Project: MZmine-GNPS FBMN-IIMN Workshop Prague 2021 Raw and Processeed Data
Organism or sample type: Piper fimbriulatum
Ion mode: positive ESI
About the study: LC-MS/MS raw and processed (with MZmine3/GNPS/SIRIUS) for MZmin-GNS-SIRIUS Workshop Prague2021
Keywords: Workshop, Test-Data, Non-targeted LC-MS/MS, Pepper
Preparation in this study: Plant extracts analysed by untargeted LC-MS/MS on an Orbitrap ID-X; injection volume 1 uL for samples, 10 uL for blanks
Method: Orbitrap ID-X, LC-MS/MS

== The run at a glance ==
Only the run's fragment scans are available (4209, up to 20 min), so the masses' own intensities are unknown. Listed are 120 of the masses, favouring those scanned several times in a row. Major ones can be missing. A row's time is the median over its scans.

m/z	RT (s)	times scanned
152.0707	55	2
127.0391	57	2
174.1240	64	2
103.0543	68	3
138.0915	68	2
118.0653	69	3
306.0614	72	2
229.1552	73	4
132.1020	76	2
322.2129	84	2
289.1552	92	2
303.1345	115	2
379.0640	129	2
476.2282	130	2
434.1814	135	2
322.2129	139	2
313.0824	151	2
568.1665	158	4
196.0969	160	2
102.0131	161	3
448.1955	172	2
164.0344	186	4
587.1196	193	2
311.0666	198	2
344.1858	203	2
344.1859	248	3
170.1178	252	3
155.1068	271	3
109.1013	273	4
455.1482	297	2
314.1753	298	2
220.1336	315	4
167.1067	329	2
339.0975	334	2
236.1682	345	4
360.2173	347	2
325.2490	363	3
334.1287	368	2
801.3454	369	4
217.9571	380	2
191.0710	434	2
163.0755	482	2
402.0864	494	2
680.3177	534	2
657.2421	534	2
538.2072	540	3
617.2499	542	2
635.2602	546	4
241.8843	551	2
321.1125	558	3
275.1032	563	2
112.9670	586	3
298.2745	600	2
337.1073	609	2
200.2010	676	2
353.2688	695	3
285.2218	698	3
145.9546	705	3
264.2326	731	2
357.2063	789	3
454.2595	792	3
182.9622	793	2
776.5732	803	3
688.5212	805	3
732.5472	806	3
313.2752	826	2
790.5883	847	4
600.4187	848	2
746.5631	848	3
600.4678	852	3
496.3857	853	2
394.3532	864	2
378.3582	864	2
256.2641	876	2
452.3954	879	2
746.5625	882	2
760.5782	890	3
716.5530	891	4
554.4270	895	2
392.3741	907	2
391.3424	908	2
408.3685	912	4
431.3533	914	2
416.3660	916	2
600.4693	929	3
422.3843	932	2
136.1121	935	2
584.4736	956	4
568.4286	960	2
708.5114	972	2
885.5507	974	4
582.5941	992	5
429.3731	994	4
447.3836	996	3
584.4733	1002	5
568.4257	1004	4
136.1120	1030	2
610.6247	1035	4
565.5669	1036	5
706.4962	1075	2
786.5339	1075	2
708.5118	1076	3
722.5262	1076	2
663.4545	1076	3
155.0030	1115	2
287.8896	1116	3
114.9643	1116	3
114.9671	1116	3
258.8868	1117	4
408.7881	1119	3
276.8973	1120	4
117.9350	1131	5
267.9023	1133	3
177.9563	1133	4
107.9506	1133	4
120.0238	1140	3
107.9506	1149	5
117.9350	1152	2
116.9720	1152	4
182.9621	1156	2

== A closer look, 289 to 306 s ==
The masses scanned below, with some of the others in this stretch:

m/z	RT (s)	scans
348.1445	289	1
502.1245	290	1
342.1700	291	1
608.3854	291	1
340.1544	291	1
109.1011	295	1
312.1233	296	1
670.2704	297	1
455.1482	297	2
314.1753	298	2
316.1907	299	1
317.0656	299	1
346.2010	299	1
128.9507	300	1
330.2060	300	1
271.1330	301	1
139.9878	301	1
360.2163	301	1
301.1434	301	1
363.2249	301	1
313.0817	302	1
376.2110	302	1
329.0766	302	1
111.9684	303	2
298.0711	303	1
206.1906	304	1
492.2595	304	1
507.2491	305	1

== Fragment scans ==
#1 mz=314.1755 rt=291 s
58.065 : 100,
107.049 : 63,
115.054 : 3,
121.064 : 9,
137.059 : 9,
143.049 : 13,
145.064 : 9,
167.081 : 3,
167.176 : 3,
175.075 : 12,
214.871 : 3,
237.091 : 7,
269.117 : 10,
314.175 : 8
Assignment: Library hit: Lotusine; C19H24NO3; [M]+; COc1cc2c(cc1O)CC[N+](C)(C)C2Cc1ccc(O)cc1. Could also be Magnocurarine (COc1cc2c(cc1O)C(Cc1ccc(O)cc1)[N+](C)(C)CC2).
Assigned peaks: 58.065 C3H8N+ | 107.049 C7H7O+ | 115.054 C9H7+ | 121.064 C8H9O+ | 137.059 C8H9O2+ | 143.049 C10H7O+ | 145.064 C10H9O+ | 175.075 C11H11O2+ | 237.091 C16H13O2+ | 269.117 C17H17O3+ (C2H7N lost) | 314.175 precursor

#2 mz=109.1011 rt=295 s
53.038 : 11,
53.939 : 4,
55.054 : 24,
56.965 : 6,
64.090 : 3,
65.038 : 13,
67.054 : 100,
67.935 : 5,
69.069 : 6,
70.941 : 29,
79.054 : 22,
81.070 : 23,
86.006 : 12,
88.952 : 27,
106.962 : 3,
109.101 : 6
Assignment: Ion formula C8H13+; adduct and structure open. Possibly formed in the source.
Assigned peaks: 53.038 C4H5+ (C4H8 lost) | 55.054 C4H7+ (C4H6 lost) | 65.038 C5H5+ (C3H8 lost) | 67.054 C5H7+ (C3H6 lost) | 69.069 C5H9+ (C3H4 lost) | 79.054 C6H7+ (C2H6 lost) | 81.070 C6H9+ (C2H4 lost) | 109.101 precursor

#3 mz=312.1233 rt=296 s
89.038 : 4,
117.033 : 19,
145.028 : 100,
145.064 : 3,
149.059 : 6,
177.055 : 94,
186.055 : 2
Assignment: Ion formula C18H18NO4+; adduct and structure open.
Assigned peaks: 117.033 C8H5O+ | 145.028 C9H5O2+ | 149.059 C9H9O2+ | 177.055 C10H9O3+

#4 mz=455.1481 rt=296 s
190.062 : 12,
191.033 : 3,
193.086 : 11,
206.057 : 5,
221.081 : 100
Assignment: Formula candidates: C28H23O6+, score 0.16.

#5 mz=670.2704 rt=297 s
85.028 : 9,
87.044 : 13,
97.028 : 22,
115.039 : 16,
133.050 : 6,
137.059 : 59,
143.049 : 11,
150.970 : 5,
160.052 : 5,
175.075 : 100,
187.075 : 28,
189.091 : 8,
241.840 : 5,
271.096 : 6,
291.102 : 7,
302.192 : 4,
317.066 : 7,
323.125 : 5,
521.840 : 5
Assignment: C31H44NO15+; most likely C31H40O15 as [M+NH4]+. No structure assigned. Class: Lignan glycosides.
Candidates for C31H40O15 [M+NH4]+, with the chance of each: 0.24 COc1cc(C2OCC3C(c4ccc(OC5OCC(O)(CO)C5O)c(OC)c4)OCC23)ccc1OC1OC(CO)C(O)C(O)C1O | 0.06 COc1cc(C2OCC3C(c4ccc(OC5OC(COC6OCC(O)(CO)C6O)C(O)C(O)C5O)c(OC)c4)OCC23)ccc1O | 0.05 COc1cc(C2OCC3C(c4ccc(OC5OC(CO)C(O)C(O)C5OC5OCC(O)(CO)C5O)c(OC)c4)OCC23)ccc1O | 0.65 not listed
Assigned peaks: 85.028 C4H5O2+ | 87.044 C4H7O2+ | 97.028 C5H5O2+ | 115.039 C5H7O3+ | 133.050 C5H9O4+ | 137.059 C8H9O2+ | 143.049 C10H7O+ | 175.075 C11H11O2+ | 187.075 C12H11O2+ | 189.091 C12H13O2+ | 271.096 C16H15O4+ | 317.066 C16H13O7+

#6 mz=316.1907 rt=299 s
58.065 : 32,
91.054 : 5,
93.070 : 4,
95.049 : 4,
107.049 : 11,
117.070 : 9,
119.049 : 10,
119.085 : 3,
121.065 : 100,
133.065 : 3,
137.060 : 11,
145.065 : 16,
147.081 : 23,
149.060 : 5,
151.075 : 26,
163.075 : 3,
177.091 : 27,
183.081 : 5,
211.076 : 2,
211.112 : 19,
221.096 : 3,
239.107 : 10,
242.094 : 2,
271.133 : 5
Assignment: C19H26NO3+; most likely C19H25NO3 as [M+H]+. No structure assigned. Class: Stilbenes.
Assigned peaks: 58.065 C3H8N+ | 91.054 C7H7+ | 107.049 C7H7O+ | 117.070 C9H9+ | 119.049 C8H7O+ | 121.065 C8H9O+ | 137.060 C8H9O2+ | 145.065 C10H9O+ | 147.081 C10H11O+ | 149.060 C9H9O2+ | 151.075 C9H11O2+ | 177.091 C11H13O2+ | 183.081 C13H11O+ | 211.112 C15H15O+ | 239.107 C16H15O2+ | 271.133 C17H19O3+ (C2H7N lost)

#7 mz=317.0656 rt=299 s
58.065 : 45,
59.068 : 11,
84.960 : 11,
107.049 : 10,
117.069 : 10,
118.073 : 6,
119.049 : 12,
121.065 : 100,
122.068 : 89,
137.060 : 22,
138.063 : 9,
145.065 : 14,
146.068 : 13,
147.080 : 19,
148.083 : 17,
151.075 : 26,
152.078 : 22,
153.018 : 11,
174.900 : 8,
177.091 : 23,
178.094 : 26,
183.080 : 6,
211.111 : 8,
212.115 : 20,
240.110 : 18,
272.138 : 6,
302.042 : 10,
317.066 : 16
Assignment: Fragments with one fitting formula: 137.060 C8H9O2+, 121.065 C8H9O+, 117.069 C9H9+, 107.049 C7H7O+, 58.065 C3H8N+.

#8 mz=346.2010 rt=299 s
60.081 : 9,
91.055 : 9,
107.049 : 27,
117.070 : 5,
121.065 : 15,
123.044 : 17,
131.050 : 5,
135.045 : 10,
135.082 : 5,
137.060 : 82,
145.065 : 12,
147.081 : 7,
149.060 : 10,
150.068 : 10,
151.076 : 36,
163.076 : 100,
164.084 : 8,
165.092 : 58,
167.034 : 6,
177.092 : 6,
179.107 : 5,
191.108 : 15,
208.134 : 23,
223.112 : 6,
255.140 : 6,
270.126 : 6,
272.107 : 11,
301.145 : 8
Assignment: Fragments with one fitting formula: 123.044 C7H7O2+, 121.065 C8H9O+, 107.049 C7H7O+, 60.081 C3H10N+.

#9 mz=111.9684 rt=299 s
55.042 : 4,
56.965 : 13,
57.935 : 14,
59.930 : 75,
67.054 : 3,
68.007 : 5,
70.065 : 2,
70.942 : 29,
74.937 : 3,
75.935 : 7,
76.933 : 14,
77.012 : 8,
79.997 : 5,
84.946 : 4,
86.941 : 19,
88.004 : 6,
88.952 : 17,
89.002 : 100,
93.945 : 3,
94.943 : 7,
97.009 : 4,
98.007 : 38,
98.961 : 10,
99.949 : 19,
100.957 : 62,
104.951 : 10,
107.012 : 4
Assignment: Likely inorganic or metal-containing ion.

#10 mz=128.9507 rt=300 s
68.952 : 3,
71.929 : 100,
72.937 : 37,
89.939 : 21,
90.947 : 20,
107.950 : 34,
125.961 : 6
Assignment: Likely inorganic or metal-containing ion.

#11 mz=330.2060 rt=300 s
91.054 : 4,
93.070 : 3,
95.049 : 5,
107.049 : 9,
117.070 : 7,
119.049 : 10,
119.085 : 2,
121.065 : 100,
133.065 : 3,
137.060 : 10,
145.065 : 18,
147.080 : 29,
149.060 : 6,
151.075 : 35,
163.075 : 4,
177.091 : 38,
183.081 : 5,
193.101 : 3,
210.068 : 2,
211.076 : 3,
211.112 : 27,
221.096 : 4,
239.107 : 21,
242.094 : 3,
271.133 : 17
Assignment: Ion formula C20H28NO3+; adduct and structure open.
Assigned peaks: 91.054 C7H7+ | 95.049 C6H7O+ | 107.049 C7H7O+ | 117.070 C9H9+ | 119.049 C8H7O+ | 121.065 C8H9O+ | 137.060 C8H9O2+ | 145.065 C10H9O+ | 147.080 C10H11O+ | 149.060 C9H9O2+ | 151.075 C9H11O2+ | 177.091 C11H13O2+ | 183.081 C13H11O+ | 211.112 C15H15O+

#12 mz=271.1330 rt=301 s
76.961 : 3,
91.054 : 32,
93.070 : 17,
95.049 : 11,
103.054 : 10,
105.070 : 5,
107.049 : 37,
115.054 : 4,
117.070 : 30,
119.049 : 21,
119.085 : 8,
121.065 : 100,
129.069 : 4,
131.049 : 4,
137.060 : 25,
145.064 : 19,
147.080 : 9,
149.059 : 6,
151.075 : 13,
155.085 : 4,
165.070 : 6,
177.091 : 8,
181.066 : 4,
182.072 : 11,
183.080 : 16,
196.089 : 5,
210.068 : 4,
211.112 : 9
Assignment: Ion formula C17H19O3+; adduct and structure open.
Assigned peaks: 91.054 C7H7+ | 93.070 C7H9+ | 95.049 C6H7O+ | 103.054 C8H7+ | 105.070 C8H9+ | 107.049 C7H7O+ | 115.054 C9H7+ | 117.070 C9H9+ | 119.049 C8H7O+ | 119.085 C9H11+ | 121.065 C8H9O+ | 137.060 C8H9O2+ | 145.064 C10H9O+ | 147.080 C10H11O+ | 149.059 C9H9O2+ | 151.075 C9H11O2+ | 155.085 C12H11+ | 165.070 C13H9+ | 177.091 C11H13O2+ (C6H6O lost) | 182.072 C13H10O+• | 183.080 C13H11O+ (C4H8O2 lost)

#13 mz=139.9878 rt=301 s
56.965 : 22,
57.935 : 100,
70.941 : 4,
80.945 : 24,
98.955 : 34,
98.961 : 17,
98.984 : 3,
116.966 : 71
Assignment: Likely inorganic or metal-containing ion.

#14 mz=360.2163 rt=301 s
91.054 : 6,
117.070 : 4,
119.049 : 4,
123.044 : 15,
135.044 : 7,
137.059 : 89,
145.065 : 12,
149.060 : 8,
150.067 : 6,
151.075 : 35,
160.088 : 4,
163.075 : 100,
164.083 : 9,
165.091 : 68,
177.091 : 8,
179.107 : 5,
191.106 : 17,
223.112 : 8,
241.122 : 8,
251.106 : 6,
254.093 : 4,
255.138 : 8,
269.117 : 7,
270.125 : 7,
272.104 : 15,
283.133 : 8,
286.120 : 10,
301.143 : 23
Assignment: Ion formula C21H30NO4+; adduct and structure open.
Assigned peaks: 91.054 C7H7+ | 119.049 C8H7O+ | 123.044 C7H7O2+ | 135.044 C8H7O2+ | 137.059 C8H9O2+ | 145.065 C10H9O+ | 149.060 C9H9O2+ | 151.075 C9H11O2+ | 163.075 C10H11O2+ | 165.091 C10H13O2+ | 177.091 C11H13O2+ | 179.107 C11H15O2+ | 191.106 C12H15O2+ | 241.122 C16H17O2+ | 255.138 C17H19O2+ | 272.104 C16H16O4+• | 283.133 C18H19O3+ | 301.143 C18H21O4+ (C3H9N lost)

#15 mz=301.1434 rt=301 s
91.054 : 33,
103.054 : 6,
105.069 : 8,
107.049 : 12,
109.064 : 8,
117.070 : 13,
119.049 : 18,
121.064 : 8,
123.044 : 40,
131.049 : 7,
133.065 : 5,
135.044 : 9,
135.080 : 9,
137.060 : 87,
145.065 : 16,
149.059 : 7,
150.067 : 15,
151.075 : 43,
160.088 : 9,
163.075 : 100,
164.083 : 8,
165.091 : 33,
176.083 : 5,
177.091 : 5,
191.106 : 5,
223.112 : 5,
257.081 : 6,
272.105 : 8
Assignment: Ion formula C18H21O4+; adduct and structure open.
Assigned peaks: 91.054 C7H7+ | 103.054 C8H7+ | 105.069 C8H9+ | 107.049 C7H7O+ | 109.064 C7H9O+ | 117.070 C9H9+ | 119.049 C8H7O+ | 121.064 C8H9O+ | 123.044 C7H7O2+ | 131.049 C9H7O+ | 133.065 C9H9O+ | 135.044 C8H7O2+ | 135.080 C9H11O+ | 137.060 C8H9O2+ | 145.065 C10H9O+ | 149.059 C9H9O2+ | 150.067 C9H10O2+• | 151.075 C9H11O2+ | 163.075 C10H11O2+ | 165.091 C10H13O2+ | 177.091 C11H13O2+ | 191.106 C12H15O2+ | 223.112 C16H15O+ (C2H6O3 lost)

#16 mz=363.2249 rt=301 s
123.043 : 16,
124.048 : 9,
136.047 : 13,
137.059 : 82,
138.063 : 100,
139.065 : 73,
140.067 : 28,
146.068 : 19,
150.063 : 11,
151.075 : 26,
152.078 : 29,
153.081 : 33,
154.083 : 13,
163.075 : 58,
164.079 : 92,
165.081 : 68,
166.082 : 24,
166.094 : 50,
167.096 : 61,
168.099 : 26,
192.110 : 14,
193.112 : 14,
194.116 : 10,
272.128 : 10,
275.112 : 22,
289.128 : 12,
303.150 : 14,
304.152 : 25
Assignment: Fragments with one fitting formula: 123.043 C7H7O2+.

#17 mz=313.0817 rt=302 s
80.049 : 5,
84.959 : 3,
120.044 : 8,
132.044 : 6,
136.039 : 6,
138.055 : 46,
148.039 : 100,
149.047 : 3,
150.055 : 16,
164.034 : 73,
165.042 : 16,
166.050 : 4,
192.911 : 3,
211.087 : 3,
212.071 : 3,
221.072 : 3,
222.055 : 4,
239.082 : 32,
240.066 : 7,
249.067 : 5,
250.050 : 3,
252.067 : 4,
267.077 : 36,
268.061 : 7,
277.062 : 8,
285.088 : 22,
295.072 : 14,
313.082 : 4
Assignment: C16H13N2O5+; most likely C16H12N2O5 as [M+H]+. No structure assigned.
Assigned peaks: 80.049 C5H6N+ | 120.044 C7H6NO+ | 132.044 C8H6NO+ | 136.039 C7H6NO2+ | 138.055 C7H8NO2+ | 148.039 C8H6NO2+ | 150.055 C8H8NO2+ | 164.034 C8H6NO3+ | 165.042 C8H7NO3+• | 166.050 C8H8NO3+ | 268.061 C15H10NO4+ (CH3NO lost) | 313.082 precursor

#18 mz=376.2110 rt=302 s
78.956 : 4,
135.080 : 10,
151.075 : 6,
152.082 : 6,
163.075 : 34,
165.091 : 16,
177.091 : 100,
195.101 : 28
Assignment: C21H30NO5+; most likely C21H26O5 as [M+NH4]+. No structure assigned.
Assigned peaks: 135.080 C9H11O+ | 151.075 C9H11O2+ | 163.075 C10H11O2+ | 165.091 C10H13O2+ | 177.091 C11H13O2+ | 195.101 C11H15O3+

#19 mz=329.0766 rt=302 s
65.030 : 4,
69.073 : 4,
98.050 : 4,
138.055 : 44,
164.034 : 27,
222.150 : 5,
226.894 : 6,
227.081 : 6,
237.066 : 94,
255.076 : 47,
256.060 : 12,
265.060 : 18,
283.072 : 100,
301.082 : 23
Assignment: C16H13N2O6+; most likely C16H12N2O6 as [M+H]+. No structure assigned.
Candidates for C16H12N2O6 [M+H]+, with the chance of each: 0.12 O=CNc1ccc(O)c2c1C(=O)c1c(O)ccc(NC=O)c1C2O (in silico) | 0.88 not listed
Assigned peaks: 138.055 C7H8NO2+ | 164.034 C8H6NO3+ | 227.081 C13H11N2O2+ | 237.066 C14H9N2O2+ (C2H4O4 lost) | 255.076 C14H11N2O3+ (C2H2O3 lost) | 256.060 C14H10NO4+ (C2H3NO2 lost) | 265.060 C15H9N2O3+ (CH2O2 + H2O lost) | 283.072 C15H11N2O4+ (CH2O2 lost) | 301.082 C15H13N2O5+ (CO lost)

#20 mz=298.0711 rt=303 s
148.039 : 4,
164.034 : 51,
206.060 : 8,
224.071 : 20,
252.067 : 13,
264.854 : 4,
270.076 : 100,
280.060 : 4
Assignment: Ion formula C16H12NO5+; adduct and structure open.
Candidates for C16H11NO5 [M+H]+, with the chance of each: 0.27 N#CC(=Cc1ccc(O)c(O)c1)C(=O)c1ccc(O)c(O)c1 | 0.73 not listed
Assigned peaks: 148.039 C8H6NO2+ | 164.034 C8H6NO3+ | 206.060 C14H8NO+ (C2H4O4 lost) | 224.071 C14H10NO2+ (C2H2O3 lost) | 270.076 C15H12NO4+ (CO lost)

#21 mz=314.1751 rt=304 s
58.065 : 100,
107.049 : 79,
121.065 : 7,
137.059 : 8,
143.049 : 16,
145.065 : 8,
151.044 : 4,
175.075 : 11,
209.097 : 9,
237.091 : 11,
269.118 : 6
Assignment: [M]+, C19H24NO3, COc1cc2c(cc1O)CC[N+](C)(C)C2Cc1ccc(O)cc1, Lotusine [level 2] The isomer Magnocurarine (COc1cc2c(cc1O)C(Cc1ccc(O)cc1)[N+](C)(C)CC2) fits about as well.
Assigned peaks: 58.065 C3H8N+ | 107.049 C7H7O+ | 121.065 C8H9O+ | 137.059 C8H9O2+ | 143.049 C10H7O+ | 145.065 C10H9O+ | 175.075 C11H11O2+ | 237.091 C16H13O2+

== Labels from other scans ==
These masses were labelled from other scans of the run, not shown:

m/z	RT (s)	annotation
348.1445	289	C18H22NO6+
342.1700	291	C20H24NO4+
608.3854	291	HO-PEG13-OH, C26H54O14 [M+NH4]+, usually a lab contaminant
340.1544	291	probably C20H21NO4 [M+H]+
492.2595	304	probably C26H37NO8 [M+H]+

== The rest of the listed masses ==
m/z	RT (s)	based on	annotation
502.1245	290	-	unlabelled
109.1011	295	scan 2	C8H13+
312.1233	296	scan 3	C18H18NO4+
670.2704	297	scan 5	probably C31H40O15 [M+NH4]+
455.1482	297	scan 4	unlabelled
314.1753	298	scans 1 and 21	putatively Lotusine or an isomer, C19H24NO3 [M]+
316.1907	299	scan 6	probably C19H25NO3 [M+H]+
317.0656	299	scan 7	unlabelled
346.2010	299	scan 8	unlabelled
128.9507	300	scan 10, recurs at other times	probably an inorganic or metal-containing ion (perhaps background, or a peak's tail)
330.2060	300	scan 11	C20H28NO3+
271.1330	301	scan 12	C17H19O3+
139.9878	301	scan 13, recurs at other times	probably an inorganic or metal-containing ion (perhaps background, or a peak's tail)
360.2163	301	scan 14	C21H30NO4+
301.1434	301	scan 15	C18H21O4+
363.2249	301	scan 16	unlabelled
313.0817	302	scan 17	probably C16H12N2O5 [M+H]+
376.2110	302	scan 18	probably C21H26O5 [M+NH4]+
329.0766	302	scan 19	probably C16H12N2O6 [M+H]+
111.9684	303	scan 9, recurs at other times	probably an inorganic or metal-containing ion (perhaps background, or a peak's tail)
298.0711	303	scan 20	C16H12NO5+
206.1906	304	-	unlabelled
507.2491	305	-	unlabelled